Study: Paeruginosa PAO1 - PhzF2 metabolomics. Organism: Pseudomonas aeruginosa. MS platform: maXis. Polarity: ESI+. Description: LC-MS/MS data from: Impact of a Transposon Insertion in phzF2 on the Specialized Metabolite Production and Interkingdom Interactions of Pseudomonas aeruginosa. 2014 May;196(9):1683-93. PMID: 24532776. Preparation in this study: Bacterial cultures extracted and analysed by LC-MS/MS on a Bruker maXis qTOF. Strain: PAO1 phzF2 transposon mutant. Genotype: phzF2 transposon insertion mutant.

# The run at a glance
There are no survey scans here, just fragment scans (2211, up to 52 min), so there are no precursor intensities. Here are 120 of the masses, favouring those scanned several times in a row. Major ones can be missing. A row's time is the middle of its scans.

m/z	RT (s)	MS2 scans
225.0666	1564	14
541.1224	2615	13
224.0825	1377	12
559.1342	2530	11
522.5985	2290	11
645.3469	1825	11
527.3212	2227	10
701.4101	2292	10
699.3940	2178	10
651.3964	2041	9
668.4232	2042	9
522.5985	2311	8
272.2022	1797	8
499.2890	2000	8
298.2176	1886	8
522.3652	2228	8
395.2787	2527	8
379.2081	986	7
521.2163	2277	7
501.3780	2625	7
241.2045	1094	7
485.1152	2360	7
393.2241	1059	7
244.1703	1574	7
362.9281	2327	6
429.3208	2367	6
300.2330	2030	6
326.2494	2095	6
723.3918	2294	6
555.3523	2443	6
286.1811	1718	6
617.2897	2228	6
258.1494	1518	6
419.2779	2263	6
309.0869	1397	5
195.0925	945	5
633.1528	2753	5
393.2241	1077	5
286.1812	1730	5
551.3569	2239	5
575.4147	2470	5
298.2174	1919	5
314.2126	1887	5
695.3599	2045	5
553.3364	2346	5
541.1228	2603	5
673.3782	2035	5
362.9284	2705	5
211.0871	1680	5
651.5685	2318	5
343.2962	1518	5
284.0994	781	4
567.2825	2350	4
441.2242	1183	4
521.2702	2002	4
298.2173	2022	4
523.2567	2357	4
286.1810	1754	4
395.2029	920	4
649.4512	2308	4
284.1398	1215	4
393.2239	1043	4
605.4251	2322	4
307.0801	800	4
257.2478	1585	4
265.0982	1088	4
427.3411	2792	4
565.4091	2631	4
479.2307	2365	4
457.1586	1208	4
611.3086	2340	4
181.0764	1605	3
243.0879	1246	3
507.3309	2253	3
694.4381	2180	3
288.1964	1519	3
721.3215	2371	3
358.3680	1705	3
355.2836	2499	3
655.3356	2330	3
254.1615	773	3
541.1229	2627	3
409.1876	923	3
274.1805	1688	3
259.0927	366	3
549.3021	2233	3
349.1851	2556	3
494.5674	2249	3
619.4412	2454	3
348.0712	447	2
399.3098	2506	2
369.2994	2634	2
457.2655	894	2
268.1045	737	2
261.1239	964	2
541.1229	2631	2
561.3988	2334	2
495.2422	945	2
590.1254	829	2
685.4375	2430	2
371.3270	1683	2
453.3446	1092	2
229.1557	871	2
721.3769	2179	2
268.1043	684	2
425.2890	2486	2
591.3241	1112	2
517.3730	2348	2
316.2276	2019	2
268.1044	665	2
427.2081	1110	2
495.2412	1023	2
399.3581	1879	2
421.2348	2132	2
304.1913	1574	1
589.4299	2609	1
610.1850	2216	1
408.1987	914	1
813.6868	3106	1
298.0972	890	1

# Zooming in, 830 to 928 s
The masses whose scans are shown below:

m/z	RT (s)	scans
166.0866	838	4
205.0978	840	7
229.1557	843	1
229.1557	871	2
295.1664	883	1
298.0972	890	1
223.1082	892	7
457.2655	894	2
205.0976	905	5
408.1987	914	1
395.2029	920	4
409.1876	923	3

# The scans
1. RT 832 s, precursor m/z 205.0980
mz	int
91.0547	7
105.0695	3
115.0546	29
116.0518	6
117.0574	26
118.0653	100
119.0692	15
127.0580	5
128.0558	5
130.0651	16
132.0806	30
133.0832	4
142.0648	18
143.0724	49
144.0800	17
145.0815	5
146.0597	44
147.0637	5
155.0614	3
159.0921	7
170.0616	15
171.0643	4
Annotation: C11H12N2O2, seen as [M+H]+. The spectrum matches Tryptophan, NC(Cc1c[nH]c2ccccc12)C(=O)O (MSI level 2). Class: Organoheterocyclic compounds > Indoles and derivatives.
Annotated peaks: 91.0547 C7H7+; 105.0695 C8H9+; 115.0546 C9H7+ loss of C2H6N2O2; 117.0574 C8H7N+•; 118.0653 C8H8N+ from *c1c[nH]c2ccccc12; 130.0651 C9H8N+ indolylmethyl (quinolinium); 132.0806 C9H10N+ from *Cc1c[nH]c2ccccc12; 142.0648 C10H8N+ loss of CH5NO2; 143.0724 C10H9N+•; 144.0800 C10H10N+ loss of CH3NO2; 146.0597 C9H8NO+ loss of C2H5NO; 155.0614 C10H7N2+; 159.0921 C10H11N2+ tryptophan immonium

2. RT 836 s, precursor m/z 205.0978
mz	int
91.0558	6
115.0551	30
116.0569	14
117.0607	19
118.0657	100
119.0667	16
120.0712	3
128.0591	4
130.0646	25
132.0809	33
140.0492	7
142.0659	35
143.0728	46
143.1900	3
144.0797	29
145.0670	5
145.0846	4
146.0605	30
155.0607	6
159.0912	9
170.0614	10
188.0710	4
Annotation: Tryptophan, C11H12N2O2, [M+H]+, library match (level 2). SMILES NC(Cc1c[nH]c2ccccc12)C(=O)O.
Annotated peaks: 115.0551 C9H7+ loss of C2H6N2O2; 118.0657 C8H8N+ from *c1c[nH]c2ccccc12; 130.0646 C9H8N+ indolylmethyl (quinolinium); 132.0809 C9H10N+ from *Cc1c[nH]c2ccccc12; 140.0492 C10H6N+; 142.0659 C10H8N+ loss of CH5NO2; 143.0728 C10H9N+•; 146.0605 C9H8NO+ loss of C2H5NO; 155.0607 C10H7N2+; 159.0912 C10H11N2+ tryptophan immonium

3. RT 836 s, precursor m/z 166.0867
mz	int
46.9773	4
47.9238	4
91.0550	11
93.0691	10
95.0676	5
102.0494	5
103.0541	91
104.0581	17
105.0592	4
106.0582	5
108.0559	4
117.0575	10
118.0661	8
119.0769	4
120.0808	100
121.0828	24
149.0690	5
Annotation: Ion formula probably C9H12NO2+. This spectrum alone may not be enough to confirm it. Confidence 0.74.
Ranked candidates for C9H11NO2 [M+H]+: Phenylalanine, NC(Cc1ccccc1)C(=O)O, p=23%; something else, p=77%
Annotated peaks: 91.0550 C7H7+ loss of C2H5NO2; 93.0691 C7H9+ loss of C2H3NO2; 103.0541 C8H7+ loss of CH5NO2; 117.0575 C8H7N+•; 118.0661 C8H8N+ loss of CH4O2; 120.0808 C8H10N+ loss of CH2O2

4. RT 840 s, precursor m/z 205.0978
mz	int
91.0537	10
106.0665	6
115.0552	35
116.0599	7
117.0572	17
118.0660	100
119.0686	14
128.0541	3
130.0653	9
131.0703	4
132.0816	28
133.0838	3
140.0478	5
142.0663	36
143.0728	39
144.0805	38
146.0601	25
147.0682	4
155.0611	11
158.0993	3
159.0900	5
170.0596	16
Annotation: C11H12N2O2, seen as [M+H]+. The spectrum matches Tryptophan, NC(Cc1c[nH]c2ccccc12)C(=O)O (MSI level 2).
Annotated peaks: 91.0537 C7H7+; 115.0552 C9H7+ loss of C2H6N2O2; 117.0572 C8H7N+•; 118.0660 C8H8N+ from *c1c[nH]c2ccccc12; 130.0653 C9H8N+ indolylmethyl (quinolinium); 132.0816 C9H10N+ from *Cc1c[nH]c2ccccc12; 143.0728 C10H9N+•; 144.0805 C10H10N+ loss of CH3NO2; 146.0601 C9H8NO+ loss of C2H5NO; 155.0611 C10H7N2+; 170.0596 C11H8NO+ loss of H2O + NH3

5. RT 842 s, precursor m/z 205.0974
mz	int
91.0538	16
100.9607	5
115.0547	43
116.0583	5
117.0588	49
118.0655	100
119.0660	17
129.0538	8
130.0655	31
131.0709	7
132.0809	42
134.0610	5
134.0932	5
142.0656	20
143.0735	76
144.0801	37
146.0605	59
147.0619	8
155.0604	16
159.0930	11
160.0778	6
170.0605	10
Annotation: [M+H]+ of Tryptophan (C11H12N2O2); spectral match. NC(Cc1c[nH]c2ccccc12)C(=O)O. Belongs to Organoheterocyclic compounds > Indoles and derivatives.
Annotated peaks: 91.0538 C7H7+; 115.0547 C9H7+ loss of C2H6N2O2; 118.0655 C8H8N+ from *c1c[nH]c2ccccc12; 130.0655 C9H8N+ indolylmethyl (quinolinium); 132.0809 C9H10N+ from *Cc1c[nH]c2ccccc12; 142.0656 C10H8N+ loss of CH5NO2; 143.0735 C10H9N+•; 144.0801 C10H10N+ loss of CH3NO2; 146.0605 C9H8NO+ loss of C2H5NO; 155.0604 C10H7N2+; 170.0605 C11H8NO+ loss of H2O + NH3

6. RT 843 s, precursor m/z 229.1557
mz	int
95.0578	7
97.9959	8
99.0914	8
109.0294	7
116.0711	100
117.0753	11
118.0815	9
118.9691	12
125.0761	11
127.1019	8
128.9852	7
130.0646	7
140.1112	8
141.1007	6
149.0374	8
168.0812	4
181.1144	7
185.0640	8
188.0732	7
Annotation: C11H21N2O3+; most likely C11H20N2O3 as [M+H]+. No structure assigned. Confidence 0.80.
Annotated peaks: 99.0914 C5H11N2+; 109.0294 C6H5O2+; 116.0711 C5H10NO2+; 130.0646 C9H8N+

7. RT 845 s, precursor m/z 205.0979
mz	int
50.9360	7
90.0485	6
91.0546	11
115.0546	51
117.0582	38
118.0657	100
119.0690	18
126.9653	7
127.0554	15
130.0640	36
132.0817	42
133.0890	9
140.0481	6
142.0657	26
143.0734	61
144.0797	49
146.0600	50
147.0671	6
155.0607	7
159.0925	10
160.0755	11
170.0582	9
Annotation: Neutral formula C11H12N2O2 ([M+H]+); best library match Tryptophan, SMILES NC(Cc1c[nH]c2ccccc12)C(=O)O.
Annotated peaks: 91.0546 C7H7+; 115.0546 C9H7+ loss of C2H6N2O2; 117.0582 C8H7N+•; 118.0657 C8H8N+ from *c1c[nH]c2ccccc12; 127.0554 C10H7+ loss of CH6N2O2; 132.0817 C9H10N+ from *Cc1c[nH]c2ccccc12; 142.0657 C10H8N+ loss of CH5NO2; 143.0734 C10H9N+•; 146.0600 C9H8NO+ loss of C2H5NO; 155.0607 C10H7N2+; 159.0925 C10H11N2+ tryptophan immonium

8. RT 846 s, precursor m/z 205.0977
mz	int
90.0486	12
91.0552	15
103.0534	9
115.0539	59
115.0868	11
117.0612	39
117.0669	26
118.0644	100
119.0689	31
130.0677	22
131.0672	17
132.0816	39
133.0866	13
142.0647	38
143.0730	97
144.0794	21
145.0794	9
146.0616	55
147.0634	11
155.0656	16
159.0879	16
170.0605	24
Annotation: C11H13N2O2+; most likely C11H12N2O2 as [M+H]+. No structure assigned. This scan alone may not settle the call. Confidence 0.92.
Annotated peaks: 91.0552 C7H7+; 103.0534 C8H7+; 115.0539 C9H7+ loss of C2H6N2O2; 117.0669 C4H9N2O2+ loss of C7H4; 118.0644 C8H8N+ loss of C3H5NO2; 132.0816 C9H10N+ loss of C2H3NO2; 142.0647 C10H8N+ loss of CH5NO2; 143.0730 C10H9N+•; 170.0605 C11H8NO+ loss of H2O + NH3

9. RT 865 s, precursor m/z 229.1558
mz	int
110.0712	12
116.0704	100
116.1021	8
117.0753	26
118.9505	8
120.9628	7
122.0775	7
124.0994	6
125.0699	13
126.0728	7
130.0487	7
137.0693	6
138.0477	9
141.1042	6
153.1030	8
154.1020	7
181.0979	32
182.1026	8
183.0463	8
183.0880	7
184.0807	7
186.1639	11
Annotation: C11H21N2O3+; most likely C11H20N2O3 as [M+H]+. No structure assigned. This scan alone may not settle the call. Confidence 0.71.
Annotated peaks: 116.0704 C5H10NO2+; 153.1030 C8H13N2O+ loss of C3H8O2; 181.0979 C9H13N2O2+

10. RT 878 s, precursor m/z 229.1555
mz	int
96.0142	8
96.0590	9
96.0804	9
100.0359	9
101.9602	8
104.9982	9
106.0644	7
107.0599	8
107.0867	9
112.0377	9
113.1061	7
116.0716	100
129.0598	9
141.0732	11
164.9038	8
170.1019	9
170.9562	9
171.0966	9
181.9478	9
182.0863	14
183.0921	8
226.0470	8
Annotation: C11H21N2O3+; most likely C11H20N2O3 as [M+H]+. No structure assigned. This scan alone may not settle the call. Confidence 0.76.
Annotated peaks: 96.0804 C6H10N+; 106.0644 C7H8N+; 107.0599 C6H7N2+; 116.0716 C5H10NO2+

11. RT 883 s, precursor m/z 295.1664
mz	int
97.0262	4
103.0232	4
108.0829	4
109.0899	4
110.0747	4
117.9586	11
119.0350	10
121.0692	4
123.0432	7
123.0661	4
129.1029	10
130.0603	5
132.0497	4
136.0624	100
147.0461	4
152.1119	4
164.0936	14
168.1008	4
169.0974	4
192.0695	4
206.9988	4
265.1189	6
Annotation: Ion formula probably C15H23N2O4+. This spectrum alone may not be enough to confirm it. Confidence 0.65.
Ranked candidates for C15H22N2O4 [M+H]+: Cc1cc2nc(C)n(CC(O)C(O)C(O)CO)c2cc1C (in silico), p=10%; something else, p=90%
Annotated peaks: 119.0350 C4H7O4+; 123.0661 C4H11O4+; 129.1029 C6H13N2O+; 136.0624 C7H8N2O+•; 164.0936 C9H12N2O+•; 265.1189 C13H17N2O4+ loss of C2H6

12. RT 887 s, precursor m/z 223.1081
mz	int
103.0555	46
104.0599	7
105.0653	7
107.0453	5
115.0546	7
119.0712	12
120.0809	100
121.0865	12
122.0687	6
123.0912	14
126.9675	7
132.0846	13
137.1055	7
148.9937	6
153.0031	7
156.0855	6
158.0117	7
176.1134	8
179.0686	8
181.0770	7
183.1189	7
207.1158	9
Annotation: C11H15N2O3+; most likely C11H14N2O3 as [M+H]+. No structure assigned. Confidence 0.92. Likely class: Carboxylic acids and derivatives.
Annotated peaks: 105.0653 C3H9N2O2+; 107.0453 C2H7N2O3+; 115.0546 C9H7+; 119.0712 C5H11O3+; 120.0809 C8H10N+; 123.0912 C7H11N2+

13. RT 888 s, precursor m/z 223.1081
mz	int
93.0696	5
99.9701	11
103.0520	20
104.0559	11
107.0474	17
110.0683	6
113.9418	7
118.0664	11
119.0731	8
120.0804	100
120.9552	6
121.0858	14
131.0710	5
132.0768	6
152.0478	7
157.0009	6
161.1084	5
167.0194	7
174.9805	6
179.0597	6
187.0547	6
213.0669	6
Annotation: C11H15N2O3+; most likely C11H14N2O3 as [M+H]+. No structure assigned. Confidence 0.91.
Annotated peaks: 93.0696 C7H9+; 120.0804 C8H10N+; 131.0710 C6H11O3+ loss of C5H4N2; 161.1084 C10H13N2+ loss of CH2O3

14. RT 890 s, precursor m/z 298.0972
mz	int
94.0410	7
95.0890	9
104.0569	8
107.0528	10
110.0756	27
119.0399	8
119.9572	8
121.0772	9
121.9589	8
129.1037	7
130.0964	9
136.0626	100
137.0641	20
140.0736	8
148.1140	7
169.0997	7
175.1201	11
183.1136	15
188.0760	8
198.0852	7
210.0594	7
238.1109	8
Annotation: Tentatively 5'-methylthioadenosine, CSCC1OC(n2cnc3c(N)ncnc32)C(O)C1O or a related isomer (C11H15N5O3S, [M+H]+). Confidence 0.58.
Ranked candidates for C11H15N5O3S [M+H]+: 5'-methylthioadenosine, CSCC1OC(n2cnc3c(N)ncnc32)C(O)C1O, p=38%; CSC1C(O)C(CO)OC1n1cnc2c(N)ncnc21, p=9%; something else, p=53%
Annotated peaks: 94.0410 C4H4N3+; 107.0528 C4H11OS+; 136.0626 C5H6N5+; 183.1136 C9H15N2O2+

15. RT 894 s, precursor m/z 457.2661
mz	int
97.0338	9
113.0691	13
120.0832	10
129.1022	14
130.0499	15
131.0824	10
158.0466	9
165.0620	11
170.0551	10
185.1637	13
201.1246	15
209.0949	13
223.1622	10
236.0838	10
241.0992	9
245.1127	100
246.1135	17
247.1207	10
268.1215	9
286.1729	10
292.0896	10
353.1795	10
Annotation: Low-mass fragments fit 158.0466 C7H4N5+, 130.0499 C5H8NO3+, 129.1022 C6H13N2O+.

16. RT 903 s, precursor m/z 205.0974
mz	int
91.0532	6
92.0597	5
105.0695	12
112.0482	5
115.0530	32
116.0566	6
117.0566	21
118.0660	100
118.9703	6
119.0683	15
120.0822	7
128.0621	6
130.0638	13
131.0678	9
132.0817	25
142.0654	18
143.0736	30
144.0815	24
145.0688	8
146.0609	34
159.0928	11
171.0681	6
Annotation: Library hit: Tryptophan; C11H12N2O2; [M+H]+; c12ccccc1[nH]cc2CC(N)C(=O)O.
Annotated peaks: 105.0695 C8H9+; 117.0566 C8H7N+•; 118.0660 C8H8N+ from *c1c[nH]c2ccccc12; 132.0817 C9H10N+ from *Cc1c[nH]c2ccccc12; 142.0654 C10H8N+ loss of CH5NO2; 143.0736 C10H9N+•; 144.0815 C10H10N+ loss of CH3NO2; 146.0609 C9H8NO+ loss of C2H5NO; 159.0928 C10H11N2+ tryptophan immonium

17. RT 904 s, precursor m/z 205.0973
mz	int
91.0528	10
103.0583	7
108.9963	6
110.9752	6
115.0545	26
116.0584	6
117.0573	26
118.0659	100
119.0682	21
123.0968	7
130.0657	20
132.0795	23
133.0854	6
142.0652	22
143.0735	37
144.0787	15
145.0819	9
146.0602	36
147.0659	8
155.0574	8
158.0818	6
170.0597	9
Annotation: [M+H]+ of Tryptophan (C11H12N2O2); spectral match. NC(Cc1c[nH]c2ccccc12)C(=O)O. Class: Indoles and derivatives.
Annotated peaks: 115.0545 C9H7+ loss of C2H6N2O2; 117.0573 C8H7N+•; 118.0659 C8H8N+ from *c1c[nH]c2ccccc12; 130.0657 C9H8N+ indolylmethyl (quinolinium); 142.0652 C10H8N+ loss of CH5NO2; 143.0735 C10H9N+•; 146.0602 C9H8NO+ loss of C2H5NO; 170.0597 C11H8NO+ loss of H2O + NH3

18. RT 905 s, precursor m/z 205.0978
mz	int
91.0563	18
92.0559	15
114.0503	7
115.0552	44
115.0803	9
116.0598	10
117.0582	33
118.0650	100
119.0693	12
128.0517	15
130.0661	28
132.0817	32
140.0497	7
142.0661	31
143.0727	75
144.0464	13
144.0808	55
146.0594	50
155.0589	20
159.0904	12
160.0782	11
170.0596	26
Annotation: [M+H]+ of C11H12N2O2; best candidate, uncertain: Tryptophan, NC(Cc1c[nH]c2ccccc12)C(=O)O. Confidence 0.70. Likely class: Indoles and derivatives.
Ranked candidates for C11H12N2O2 [M+H]+: Tryptophan, NC(Cc1c[nH]c2ccccc12)C(=O)O, p=70%; something else, p=30%
Annotated peaks: 115.0552 C9H7+ loss of C2H6N2O2; 117.0582 C8H7N+•; 118.0650 C8H8N+ loss of C3H5NO2; 130.0661 C9H8N+ loss of C2H5NO2; 132.0817 C9H10N+ loss of C2H3NO2; 140.0497 C10H6N+; 142.0661 C10H8N+ loss of CH5NO2; 143.0727 C10H9N+•; 144.0808 C10H10N+ loss of CH3NO2; 146.0594 C9H8NO+ loss of C2H5NO; 170.0596 C11H8NO+ loss of H2O + NH3

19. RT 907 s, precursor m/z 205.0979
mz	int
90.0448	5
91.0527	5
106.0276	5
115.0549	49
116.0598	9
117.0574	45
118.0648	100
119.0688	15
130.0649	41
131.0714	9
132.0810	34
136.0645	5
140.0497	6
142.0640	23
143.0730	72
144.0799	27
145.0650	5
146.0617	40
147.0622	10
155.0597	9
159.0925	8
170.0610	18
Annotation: Neutral formula C11H12N2O2 ([M+H]+); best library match Tryptophan, SMILES C(=O)(O)C(N)Cc1c[nH]c2ccccc12.
Annotated peaks: 115.0549 C9H7+ loss of C2H6N2O2; 117.0574 C8H7N+•; 118.0648 C8H8N+ from *c1c[nH]c2ccccc12; 130.0649 C9H8N+ indolylmethyl (quinolinium); 132.0810 C9H10N+ from *Cc1c[nH]c2ccccc12; 140.0497 C10H6N+; 143.0730 C10H9N+•; 145.0650 C10H9O+ loss of CH4N2O; 155.0597 C10H7N2+; 159.0925 C10H11N2+ tryptophan immonium; 170.0610 C11H8NO+ loss of H2O + NH3

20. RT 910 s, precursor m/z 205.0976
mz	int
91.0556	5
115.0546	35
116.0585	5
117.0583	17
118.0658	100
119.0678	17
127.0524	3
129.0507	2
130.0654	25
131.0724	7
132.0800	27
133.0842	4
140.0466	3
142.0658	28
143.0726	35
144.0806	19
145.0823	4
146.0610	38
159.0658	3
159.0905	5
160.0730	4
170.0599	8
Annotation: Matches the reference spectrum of Tryptophan. Formula C11H12N2O2, ion [M+H]+, structure NC(Cc1c[nH]c2ccccc12)C(=O)O.
Annotated peaks: 115.0546 C9H7+ loss of C2H6N2O2; 117.0583 C8H7N+•; 118.0658 C8H8N+ from *c1c[nH]c2ccccc12; 130.0654 C9H8N+ indolylmethyl (quinolinium); 132.0800 C9H10N+ from *Cc1c[nH]c2ccccc12; 142.0658 C10H8N+ loss of CH5NO2; 143.0726 C10H9N+•; 144.0806 C10H10N+ loss of CH3NO2; 146.0610 C9H8NO+ loss of C2H5NO; 170.0599 C11H8NO+ loss of H2O + NH3

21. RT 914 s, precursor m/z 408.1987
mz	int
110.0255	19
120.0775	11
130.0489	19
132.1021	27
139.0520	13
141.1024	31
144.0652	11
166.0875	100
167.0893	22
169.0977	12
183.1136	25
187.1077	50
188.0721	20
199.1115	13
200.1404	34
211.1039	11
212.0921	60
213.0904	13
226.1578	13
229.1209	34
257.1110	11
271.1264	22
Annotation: C16H30N3O9+; most likely C16H29N3O9 as [M+H]+. No structure assigned. Confidence 0.77.
Annotated peaks: 120.0775 C3H10N3O2+; 132.1021 C6H14NO2+; 141.1024 C7H13N2O+; 144.0652 C6H10NO3+; 169.0977 C8H13N2O2+; 183.1136 C9H15N2O2+; 187.1077 C8H15N2O3+; 199.1115 C14H15O+; 200.1404 C9H18N3O2+; 212.0921 C10H14NO4+; 213.0904 C14H13O2+; 229.1209 C13H15N3O+•

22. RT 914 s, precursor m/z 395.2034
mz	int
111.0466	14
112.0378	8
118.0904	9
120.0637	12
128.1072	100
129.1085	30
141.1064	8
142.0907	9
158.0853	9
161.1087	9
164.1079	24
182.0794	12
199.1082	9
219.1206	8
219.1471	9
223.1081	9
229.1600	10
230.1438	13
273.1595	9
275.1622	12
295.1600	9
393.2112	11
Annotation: Low-mass fragments fit 128.1072 C7H14NO+.

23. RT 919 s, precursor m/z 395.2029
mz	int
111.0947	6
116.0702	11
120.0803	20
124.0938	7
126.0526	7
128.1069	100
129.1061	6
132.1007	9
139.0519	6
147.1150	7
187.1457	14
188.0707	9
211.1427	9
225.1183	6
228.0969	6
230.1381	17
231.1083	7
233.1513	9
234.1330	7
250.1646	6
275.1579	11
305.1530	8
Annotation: Low-mass fragments fit 128.1069 C7H14NO+, 120.0803 C8H10N+, 116.0702 C5H10NO2+. Commonly read as 120.0803 (phenylalanine immonium), though other structures fit.

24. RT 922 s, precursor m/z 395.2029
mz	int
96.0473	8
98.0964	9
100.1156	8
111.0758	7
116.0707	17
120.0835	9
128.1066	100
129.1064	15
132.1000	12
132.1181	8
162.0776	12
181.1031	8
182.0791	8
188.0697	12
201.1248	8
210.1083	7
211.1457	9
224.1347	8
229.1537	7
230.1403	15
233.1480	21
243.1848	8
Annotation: Precursor loses C6H10O5 to 233.1480. Low-mass fragments fit 162.0776 C7H8N5+, 116.0707 C5H10NO2+, 98.0964 C6H12N+.

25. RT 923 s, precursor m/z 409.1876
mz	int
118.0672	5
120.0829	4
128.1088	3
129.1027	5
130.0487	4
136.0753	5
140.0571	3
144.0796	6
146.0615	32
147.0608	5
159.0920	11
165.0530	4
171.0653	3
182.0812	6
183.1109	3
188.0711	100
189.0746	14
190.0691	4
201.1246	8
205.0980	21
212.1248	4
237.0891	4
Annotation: Ion formula C22H25N4O4+; adduct and structure open. Confidence 0.99. Likely class: Indoles and derivatives.
Annotated peaks: 129.1027 C6H13N2O+; 136.0753 C8H10NO+; 159.0920 C10H11N2+; 182.0812 C9H12NO3+; 188.0711 C11H10NO2+; 201.1246 C9H17N2O3+; 205.0980 C11H13N2O2+

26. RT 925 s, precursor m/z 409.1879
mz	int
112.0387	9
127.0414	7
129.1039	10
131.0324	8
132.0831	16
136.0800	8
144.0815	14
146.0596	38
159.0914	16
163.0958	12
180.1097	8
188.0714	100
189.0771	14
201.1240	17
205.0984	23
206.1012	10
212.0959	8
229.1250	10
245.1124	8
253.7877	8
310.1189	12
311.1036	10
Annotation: C22H25N4O4+; most likely C22H24N4O4 as [M+H]+. No structure assigned. Confidence 0.82.
Annotated peaks: 112.0387 C5H6NO2+; 144.0815 C10H10N+; 146.0596 C9H8NO+; 159.0914 C10H11N2+; 163.0958 C7H15O4+; 188.0714 C11H10NO2+; 201.1240 C9H17N2O3+; 205.0984 C11H13N2O2+; 310.1189 C17H16N3O3+ loss of C5H9NO; 311.1036 C17H15N2O4+ loss of C5H10N2

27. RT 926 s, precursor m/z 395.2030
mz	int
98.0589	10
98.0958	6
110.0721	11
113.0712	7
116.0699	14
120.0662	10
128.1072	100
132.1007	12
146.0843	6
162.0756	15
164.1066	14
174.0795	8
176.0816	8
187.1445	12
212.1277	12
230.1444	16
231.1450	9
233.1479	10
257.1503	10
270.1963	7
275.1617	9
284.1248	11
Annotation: Low-mass fragments fit 128.1072 C7H14NO+, 120.0662 C4H10NO3+, 113.0712 C5H9N2O+.

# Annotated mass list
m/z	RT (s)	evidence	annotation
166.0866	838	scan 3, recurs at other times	tentatively C9H12NO2+ (perhaps background, or a peak's tail)
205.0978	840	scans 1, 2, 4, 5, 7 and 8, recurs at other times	putatively Tryptophan, C11H12N2O2 [M+H]+ (perhaps background, or a peak's tail)
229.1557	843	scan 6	probably C11H20N2O3 [M+H]+
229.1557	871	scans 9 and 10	probably C11H20N2O3 [M+H]+
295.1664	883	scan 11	tentatively C15H23N2O4+
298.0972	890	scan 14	tentatively 5'-methylthioadenosine or an isomer, C11H15N5O3S [M+H]+
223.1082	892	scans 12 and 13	probably C11H14N2O3 [M+H]+
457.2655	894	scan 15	unknown
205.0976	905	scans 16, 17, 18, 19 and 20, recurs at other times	putatively Tryptophan, C11H12N2O2 [M+H]+ (perhaps background, or a peak's tail)
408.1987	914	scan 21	probably C16H29N3O9 [M+H]+
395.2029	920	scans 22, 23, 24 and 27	unknown
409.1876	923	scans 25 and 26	probably C22H24N4O4 [M+H]+